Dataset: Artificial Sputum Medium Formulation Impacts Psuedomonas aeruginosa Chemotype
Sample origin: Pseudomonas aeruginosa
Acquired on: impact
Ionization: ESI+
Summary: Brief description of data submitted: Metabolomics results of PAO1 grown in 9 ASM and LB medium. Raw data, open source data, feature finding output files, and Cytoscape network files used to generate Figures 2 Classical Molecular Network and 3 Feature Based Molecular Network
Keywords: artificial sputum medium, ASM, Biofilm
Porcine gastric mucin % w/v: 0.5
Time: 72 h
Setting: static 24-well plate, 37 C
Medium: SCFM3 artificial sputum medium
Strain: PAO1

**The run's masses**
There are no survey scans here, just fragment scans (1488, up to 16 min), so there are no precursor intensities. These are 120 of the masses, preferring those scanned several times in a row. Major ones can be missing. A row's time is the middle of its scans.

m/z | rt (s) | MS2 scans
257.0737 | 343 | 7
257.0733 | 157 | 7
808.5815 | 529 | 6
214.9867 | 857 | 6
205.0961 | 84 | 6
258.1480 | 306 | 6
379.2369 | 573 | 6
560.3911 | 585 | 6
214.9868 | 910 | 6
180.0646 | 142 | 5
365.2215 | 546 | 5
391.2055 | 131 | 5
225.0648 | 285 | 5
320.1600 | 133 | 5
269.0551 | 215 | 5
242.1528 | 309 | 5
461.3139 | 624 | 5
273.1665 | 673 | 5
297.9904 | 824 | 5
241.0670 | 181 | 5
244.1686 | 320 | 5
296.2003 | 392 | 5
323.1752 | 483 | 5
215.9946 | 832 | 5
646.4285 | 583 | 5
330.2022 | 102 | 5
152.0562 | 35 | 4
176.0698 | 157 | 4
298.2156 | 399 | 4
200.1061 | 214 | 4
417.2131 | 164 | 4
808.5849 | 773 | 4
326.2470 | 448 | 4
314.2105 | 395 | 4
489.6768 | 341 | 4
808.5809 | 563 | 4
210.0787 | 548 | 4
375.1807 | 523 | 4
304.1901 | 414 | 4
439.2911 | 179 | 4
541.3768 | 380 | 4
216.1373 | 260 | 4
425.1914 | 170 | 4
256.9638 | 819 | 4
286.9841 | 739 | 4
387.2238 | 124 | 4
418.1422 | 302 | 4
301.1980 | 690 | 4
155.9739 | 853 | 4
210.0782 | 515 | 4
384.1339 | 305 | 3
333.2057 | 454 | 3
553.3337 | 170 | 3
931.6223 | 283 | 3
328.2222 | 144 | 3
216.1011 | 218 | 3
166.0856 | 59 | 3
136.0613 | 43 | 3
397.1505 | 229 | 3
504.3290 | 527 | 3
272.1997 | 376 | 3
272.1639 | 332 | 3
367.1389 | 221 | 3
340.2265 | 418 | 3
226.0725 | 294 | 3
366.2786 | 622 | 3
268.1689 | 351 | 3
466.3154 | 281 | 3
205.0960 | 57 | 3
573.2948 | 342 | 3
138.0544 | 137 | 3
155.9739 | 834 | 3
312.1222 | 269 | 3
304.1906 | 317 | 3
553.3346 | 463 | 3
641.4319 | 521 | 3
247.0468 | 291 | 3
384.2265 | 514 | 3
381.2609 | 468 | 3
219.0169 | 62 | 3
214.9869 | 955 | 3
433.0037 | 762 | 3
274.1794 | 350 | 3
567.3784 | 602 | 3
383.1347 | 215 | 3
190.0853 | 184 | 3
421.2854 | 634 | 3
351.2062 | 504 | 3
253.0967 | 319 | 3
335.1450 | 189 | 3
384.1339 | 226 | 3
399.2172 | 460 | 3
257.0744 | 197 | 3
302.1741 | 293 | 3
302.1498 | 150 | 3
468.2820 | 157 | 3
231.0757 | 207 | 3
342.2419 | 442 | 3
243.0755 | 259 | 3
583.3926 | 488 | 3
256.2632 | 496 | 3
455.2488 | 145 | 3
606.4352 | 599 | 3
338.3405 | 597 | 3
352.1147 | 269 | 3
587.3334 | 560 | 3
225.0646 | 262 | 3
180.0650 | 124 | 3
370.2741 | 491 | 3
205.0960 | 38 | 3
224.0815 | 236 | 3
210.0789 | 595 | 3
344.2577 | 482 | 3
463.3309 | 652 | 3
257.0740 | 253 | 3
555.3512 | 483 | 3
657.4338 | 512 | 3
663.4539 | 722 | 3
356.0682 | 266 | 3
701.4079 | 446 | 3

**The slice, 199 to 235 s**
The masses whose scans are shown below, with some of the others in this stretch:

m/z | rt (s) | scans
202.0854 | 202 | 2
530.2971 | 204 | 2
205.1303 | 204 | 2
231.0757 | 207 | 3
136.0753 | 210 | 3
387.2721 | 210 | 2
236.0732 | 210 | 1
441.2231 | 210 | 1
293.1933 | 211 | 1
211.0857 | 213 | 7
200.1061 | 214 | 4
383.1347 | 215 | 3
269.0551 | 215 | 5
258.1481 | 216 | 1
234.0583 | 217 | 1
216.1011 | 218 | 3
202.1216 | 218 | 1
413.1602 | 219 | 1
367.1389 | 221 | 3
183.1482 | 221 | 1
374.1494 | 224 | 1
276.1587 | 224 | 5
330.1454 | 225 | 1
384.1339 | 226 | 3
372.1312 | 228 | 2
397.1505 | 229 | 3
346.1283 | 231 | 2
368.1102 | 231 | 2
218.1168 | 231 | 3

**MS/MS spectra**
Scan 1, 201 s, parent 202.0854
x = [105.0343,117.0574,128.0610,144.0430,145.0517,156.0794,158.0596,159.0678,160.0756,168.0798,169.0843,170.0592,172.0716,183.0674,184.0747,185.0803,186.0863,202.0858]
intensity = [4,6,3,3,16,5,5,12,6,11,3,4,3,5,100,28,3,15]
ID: Fragment formulas: 184.0747 C12H10NO+, 160.0756 C10H10NO+. Precursor ion composition C12H12NO2+; no structure assigned.

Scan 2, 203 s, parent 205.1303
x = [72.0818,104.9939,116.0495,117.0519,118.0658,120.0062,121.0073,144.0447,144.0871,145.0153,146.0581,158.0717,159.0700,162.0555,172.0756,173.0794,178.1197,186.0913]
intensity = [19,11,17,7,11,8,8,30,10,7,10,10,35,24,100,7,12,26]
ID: Mass differences fit HCN to 178.1197. Tentative composition C10H18N2NaO+. This ion alone may not settle the call. Some main peaks are unassigned, so the spectrum may be mixed.

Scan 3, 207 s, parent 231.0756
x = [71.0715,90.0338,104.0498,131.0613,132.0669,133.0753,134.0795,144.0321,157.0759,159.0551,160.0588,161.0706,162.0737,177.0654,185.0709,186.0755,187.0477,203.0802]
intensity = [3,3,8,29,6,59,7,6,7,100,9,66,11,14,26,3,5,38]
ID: Peaks explained: 161.0706 C9H9N2O+, 159.0551 C9H7N2O+, 133.0753 C8H9N2+. Ion formula C12H11N2O3+; adduct and structure open.

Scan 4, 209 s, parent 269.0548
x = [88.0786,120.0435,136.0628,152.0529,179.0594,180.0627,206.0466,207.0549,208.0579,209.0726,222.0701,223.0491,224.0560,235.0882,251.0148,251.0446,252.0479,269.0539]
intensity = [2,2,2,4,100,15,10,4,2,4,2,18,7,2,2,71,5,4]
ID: Mass differences fit H2O to 251.0446, CH2O2 to 223.0491. Assigned ions: 223.0491 C13H7N2O2+, 207.0549 C13H7N2O+, 179.0594 C12H7N2+. Likely Phenazine-1,6-dicarboxylic acid, O=C(O)c1cccc2nc3c(C(=O)O)cccc3nc12 (C14H8N2O4, [M+H]+). Class: Diazanaphthalenes.
Ranked candidates for C14H8N2O4 [M+H]+: Phenazine-1,6-dicarboxylic acid, O=C(O)c1cccc2nc3c(C(=O)O)cccc3nc12 (78%); not listed (22%)

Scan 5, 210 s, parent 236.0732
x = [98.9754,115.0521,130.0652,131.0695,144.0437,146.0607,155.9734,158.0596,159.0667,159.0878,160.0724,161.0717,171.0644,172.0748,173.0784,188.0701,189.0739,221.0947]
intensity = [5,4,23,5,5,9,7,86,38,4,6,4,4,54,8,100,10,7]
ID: Fragments: 188.0701 C11H10NO2+, 172.0748 C11H10NO+, 158.0596 C10H8NO+, 146.0607 C9H8NO+, 144.0437 C9H6NO+, 130.0652 C9H8N+. C12H14NO2S+; most likely C12H13NO2S as [M+H]+. No structure assigned.
Ranked candidates for C12H13NO2S [M+H]+: C[S+]([O-])CCc1cc(=O)c2ccccc2[nH]1 (in silico) (10%); not listed (90%)

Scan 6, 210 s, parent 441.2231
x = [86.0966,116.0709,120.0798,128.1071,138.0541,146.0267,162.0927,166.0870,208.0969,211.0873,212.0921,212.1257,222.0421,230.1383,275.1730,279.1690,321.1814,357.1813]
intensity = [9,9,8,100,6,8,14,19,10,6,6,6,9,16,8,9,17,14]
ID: C21H33N2O8+; most likely C21H32N2O8 as [M+H]+. No structure assigned.
Ranked candidates for C21H32N2O8 [M+H]+: CC(C)CC(NC1OC(CO)C(O)C(O)C1O)C(=O)NC(Cc1ccccc1)C(=O)O (in silico) (11%); not listed (89%)

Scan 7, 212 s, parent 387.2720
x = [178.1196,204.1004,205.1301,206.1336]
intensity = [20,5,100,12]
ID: Assigned ions: 205.1301 C10H18N2NaO+, 178.1196 C9H17NNaO+. Ion formula C20H36N4NaO2+; adduct and structure open.

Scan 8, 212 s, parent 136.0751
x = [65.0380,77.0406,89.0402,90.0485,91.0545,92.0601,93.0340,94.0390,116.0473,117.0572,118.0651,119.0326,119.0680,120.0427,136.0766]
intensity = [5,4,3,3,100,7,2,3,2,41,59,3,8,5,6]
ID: Peaks explained: 118.0651 C8H8N+, 91.0545 C7H7+, 65.0380 C5H5+. Ion formula C8H10NO+; adduct and structure open. Class: Organooxygen compounds.

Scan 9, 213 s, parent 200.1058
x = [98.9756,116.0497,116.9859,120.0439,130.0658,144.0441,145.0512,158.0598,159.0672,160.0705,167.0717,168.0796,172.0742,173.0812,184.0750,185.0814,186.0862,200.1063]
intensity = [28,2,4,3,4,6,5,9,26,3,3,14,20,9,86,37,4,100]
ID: Mass differences fit C2H4 to 172.0742, CH4O to 168.0796, C3H6 to 158.0598. Fragments with one fitting formula: 130.0658 C9H8N+.

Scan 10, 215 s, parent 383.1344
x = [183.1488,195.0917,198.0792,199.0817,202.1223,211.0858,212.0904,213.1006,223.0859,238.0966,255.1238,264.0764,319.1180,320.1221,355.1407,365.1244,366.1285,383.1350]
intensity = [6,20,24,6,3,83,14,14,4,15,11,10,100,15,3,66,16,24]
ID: Mass differences fit H2O to 365.1244, CH2O2 + H2O to 319.1180. Fragment formulas: 365.1244 C19H17N4O4+, 319.1180 C18H15N4O2+, 211.0858 C13H11N2O+. Tentative composition C19H19N4O5+.

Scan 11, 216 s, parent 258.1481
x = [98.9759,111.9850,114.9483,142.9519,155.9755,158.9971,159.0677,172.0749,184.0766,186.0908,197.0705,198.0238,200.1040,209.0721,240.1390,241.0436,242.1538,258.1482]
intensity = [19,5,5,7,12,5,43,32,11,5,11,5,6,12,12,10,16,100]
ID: Mass differences fit H2O to 240.1390. Assigned ions: 240.1390 C16H18NO+, 184.0766 C12H10NO+, 172.0749 C11H10NO+. C16H20NO2+; most likely C16H19NO2 as [M+H]+. No structure assigned.

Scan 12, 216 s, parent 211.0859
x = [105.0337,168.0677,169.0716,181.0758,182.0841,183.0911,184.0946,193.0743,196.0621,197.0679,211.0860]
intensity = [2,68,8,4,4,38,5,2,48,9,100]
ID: Peaks explained: 183.0911 C12H11N2+, 181.0758 C12H9N2+. Level 2: Pyocyanin | C13H10N2O | [M+H]+ | Cn1c2cccc(=O)c-2nc2ccccc21. Compound class: Diazanaphthalenes.

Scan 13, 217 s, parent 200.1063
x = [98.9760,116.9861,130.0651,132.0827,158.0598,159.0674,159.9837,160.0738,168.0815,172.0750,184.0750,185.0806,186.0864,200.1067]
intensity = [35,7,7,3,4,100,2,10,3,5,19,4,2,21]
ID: Fragment formulas: 184.0750 C12H10NO+, 130.0651 C9H8N+. C13H14NO+; most likely C13H13NO as [M+H]+. No structure assigned. Class: Quinolines and derivatives.
Ranked candidates for C13H13NO [M+H]+: 2-but-3-enyl-1H-quinolin-4-one, C=CCCc1cc(=O)c2ccccc2[nH]1 (39%); 1,2,3,4-Tetrahydro-acridin-9-ol, Oc1c2c(nc3ccccc13)CCCC2 (10%); 1-methyl-2-[(E)-prop-1-enyl]quinolin-4-one, CC=Cc1cc(=O)c2ccccc2n1C (9%); not listed (42%)

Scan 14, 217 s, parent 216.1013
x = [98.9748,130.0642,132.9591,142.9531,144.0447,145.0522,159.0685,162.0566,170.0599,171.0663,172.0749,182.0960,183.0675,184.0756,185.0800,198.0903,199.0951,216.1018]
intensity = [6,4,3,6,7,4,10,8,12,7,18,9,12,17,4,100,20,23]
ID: Assigned ions: 198.0903 C13H12NO+, 184.0756 C12H10NO+, 172.0749 C11H10NO+, 170.0599 C11H8NO+, 144.0447 C9H6NO+, 130.0642 C9H8N+. C13H14NO2+; most likely C13H13NO2 as [M+H]+. No structure assigned.

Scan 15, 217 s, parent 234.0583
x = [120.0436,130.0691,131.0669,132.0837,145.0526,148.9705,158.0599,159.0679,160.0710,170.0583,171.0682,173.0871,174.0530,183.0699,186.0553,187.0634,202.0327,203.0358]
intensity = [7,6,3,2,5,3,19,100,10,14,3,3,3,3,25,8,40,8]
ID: Mass differences fit CH4O to 202.0327, CH4S to 186.0553. Assigned product ions: 202.0327 C11H8NOS+, 186.0553 C11H8NO2+, 158.0599 C10H8NO+, 120.0436 C7H6NO+. Tentative composition C12H12NO2S+.

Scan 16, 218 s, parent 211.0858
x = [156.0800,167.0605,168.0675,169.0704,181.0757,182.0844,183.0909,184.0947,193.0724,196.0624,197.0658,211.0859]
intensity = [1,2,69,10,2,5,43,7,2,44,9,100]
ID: Fragments: 183.0909 C12H11N2+, 181.0757 C12H9N2+, 167.0605 C11H7N2+. Putatively Pyocyanin (C13H10N2O, [M+H]+): Cn1c2cccc(=O)c-2nc2ccccc21 A positional isomer or stereoisomer could give the same spectrum.

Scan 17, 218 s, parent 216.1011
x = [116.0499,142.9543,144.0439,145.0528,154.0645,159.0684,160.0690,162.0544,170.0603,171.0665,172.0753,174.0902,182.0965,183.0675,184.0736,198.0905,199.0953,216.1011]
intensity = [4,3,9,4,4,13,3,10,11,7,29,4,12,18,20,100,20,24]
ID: Fragments: 198.0905 C13H12NO+, 172.0753 C11H10NO+, 170.0603 C11H8NO+. C13H14NO2+; most likely C13H13NO2 as [M+H]+. No structure assigned.

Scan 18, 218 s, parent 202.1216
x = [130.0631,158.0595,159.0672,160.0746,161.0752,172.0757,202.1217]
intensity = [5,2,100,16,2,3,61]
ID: Ion formula C13H16NO+; adduct and structure open. Class: Quinolines and derivatives.

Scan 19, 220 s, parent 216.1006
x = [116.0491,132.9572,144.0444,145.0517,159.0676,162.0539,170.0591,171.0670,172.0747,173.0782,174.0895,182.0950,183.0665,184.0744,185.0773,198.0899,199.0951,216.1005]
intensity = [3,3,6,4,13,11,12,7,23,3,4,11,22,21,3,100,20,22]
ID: Assigned product ions: 198.0899 C13H12NO+, 172.0747 C11H10NO+. C13H14NO2+; most likely C13H13NO2 as [M+H]+. No structure assigned.

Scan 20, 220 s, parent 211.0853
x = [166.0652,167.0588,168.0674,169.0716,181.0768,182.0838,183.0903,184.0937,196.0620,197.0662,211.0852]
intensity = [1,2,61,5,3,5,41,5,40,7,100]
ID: Neutral formula C13H10N2O ([M+H]+); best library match Pyocyanin, SMILES Cn1c2cccc(=O)c-2nc2ccccc21.

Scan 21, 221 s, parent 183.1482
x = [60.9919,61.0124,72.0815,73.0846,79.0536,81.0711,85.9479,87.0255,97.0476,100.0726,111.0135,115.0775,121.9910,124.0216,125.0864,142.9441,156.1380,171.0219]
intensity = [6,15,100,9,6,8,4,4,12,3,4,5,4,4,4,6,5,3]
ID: Assigned product ions: 156.1380 C9H18NO+, 79.0536 C6H7+, 72.0815 C4H10N+. C10H19N2O+; most likely C10H18N2O as [M+H]+. No structure assigned.

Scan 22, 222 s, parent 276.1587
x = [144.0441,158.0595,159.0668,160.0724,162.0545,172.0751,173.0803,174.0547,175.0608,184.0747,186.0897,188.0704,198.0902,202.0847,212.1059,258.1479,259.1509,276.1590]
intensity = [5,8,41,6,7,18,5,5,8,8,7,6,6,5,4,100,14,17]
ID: Fragment formulas: 258.1479 C16H20NO2+, 172.0751 C11H10NO+, 162.0545 C9H8NO2+, 158.0595 C10H8NO+. C16H22NO3+; most likely C16H21NO3 as [M+H]+. No structure assigned. Class: Quinolines and derivatives.

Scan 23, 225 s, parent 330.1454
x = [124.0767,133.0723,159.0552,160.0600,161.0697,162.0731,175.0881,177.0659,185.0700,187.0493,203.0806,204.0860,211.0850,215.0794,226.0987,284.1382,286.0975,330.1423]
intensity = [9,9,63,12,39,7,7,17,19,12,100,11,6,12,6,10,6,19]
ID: Fragment formulas: 203.0806 C11H11N2O2+, 185.0700 C11H9N2O+, 161.0697 C9H9N2O+, 159.0552 C9H7N2O+. C17H20N3O4+; most likely C17H19N3O4 as [M+H]+. No structure assigned.

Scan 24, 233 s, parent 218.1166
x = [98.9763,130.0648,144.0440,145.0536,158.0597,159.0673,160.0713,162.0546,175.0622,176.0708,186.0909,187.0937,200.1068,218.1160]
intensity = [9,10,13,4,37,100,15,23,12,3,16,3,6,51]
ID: Peaks explained: 186.0909 C12H12NO+, 162.0546 C9H8NO2+, 158.0597 C10H8NO+. C13H16NO2+; most likely C13H15NO2 as [M+H]+. No structure assigned.
Ranked candidates for C13H15NO2 [M+H]+: 2-butyl-1-hydroxyquinolin-4-one, CCCCc1cc(=O)c2ccccc2n1O (15%); CC(C)Cc1cc(=O)c2ccccc2n1O (in silico) (6%); not listed (79%)

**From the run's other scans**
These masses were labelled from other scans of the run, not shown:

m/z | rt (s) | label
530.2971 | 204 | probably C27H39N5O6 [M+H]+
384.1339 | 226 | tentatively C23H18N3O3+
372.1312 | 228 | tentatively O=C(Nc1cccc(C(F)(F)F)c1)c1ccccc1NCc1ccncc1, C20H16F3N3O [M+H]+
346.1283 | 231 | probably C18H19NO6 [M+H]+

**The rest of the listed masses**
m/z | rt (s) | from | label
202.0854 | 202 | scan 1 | C12H12NO2+
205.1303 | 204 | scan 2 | tentatively C10H18N2NaO+ (the spectrum may be mixed)
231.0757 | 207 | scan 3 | C12H11N2O3+
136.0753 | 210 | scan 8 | C8H10NO+
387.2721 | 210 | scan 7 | C20H36N4NaO2+
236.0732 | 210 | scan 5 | probably C12H13NO2S [M+H]+
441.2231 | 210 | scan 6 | probably C21H32N2O8 [M+H]+
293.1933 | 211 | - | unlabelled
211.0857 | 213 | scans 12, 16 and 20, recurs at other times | putatively Pyocyanin, C13H10N2O [M+H]+ (perhaps background, or a peak's tail)
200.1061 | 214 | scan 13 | probably C13H13NO [M+H]+
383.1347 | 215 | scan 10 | tentatively C19H19N4O5+
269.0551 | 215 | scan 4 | likely Phenazine-1,6-dicarboxylic acid, C14H8N2O4 [M+H]+
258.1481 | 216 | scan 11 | probably C16H19NO2 [M+H]+
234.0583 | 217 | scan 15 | tentatively C12H12NO2S+
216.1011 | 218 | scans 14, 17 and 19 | probably C13H13NO2 [M+H]+
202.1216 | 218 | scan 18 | C13H16NO+
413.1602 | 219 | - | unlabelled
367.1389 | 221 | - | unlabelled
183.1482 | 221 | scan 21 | probably C10H18N2O [M+H]+
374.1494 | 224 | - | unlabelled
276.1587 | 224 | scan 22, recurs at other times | probably C16H21NO3 [M+H]+ (perhaps background, or a peak's tail)
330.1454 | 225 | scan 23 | probably C17H19N3O4 [M+H]+
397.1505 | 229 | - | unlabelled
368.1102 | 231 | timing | probably [M+Na]+ of the molecule that gives 346.1283 (C18H19NO6)
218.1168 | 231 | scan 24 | probably C13H15NO2 [M+H]+

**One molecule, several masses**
- At 231 s, 2 masses probably come from one molecule, C18H19NO6: 346.1283 [M+H]+ and 368.1102 [M+Na]+.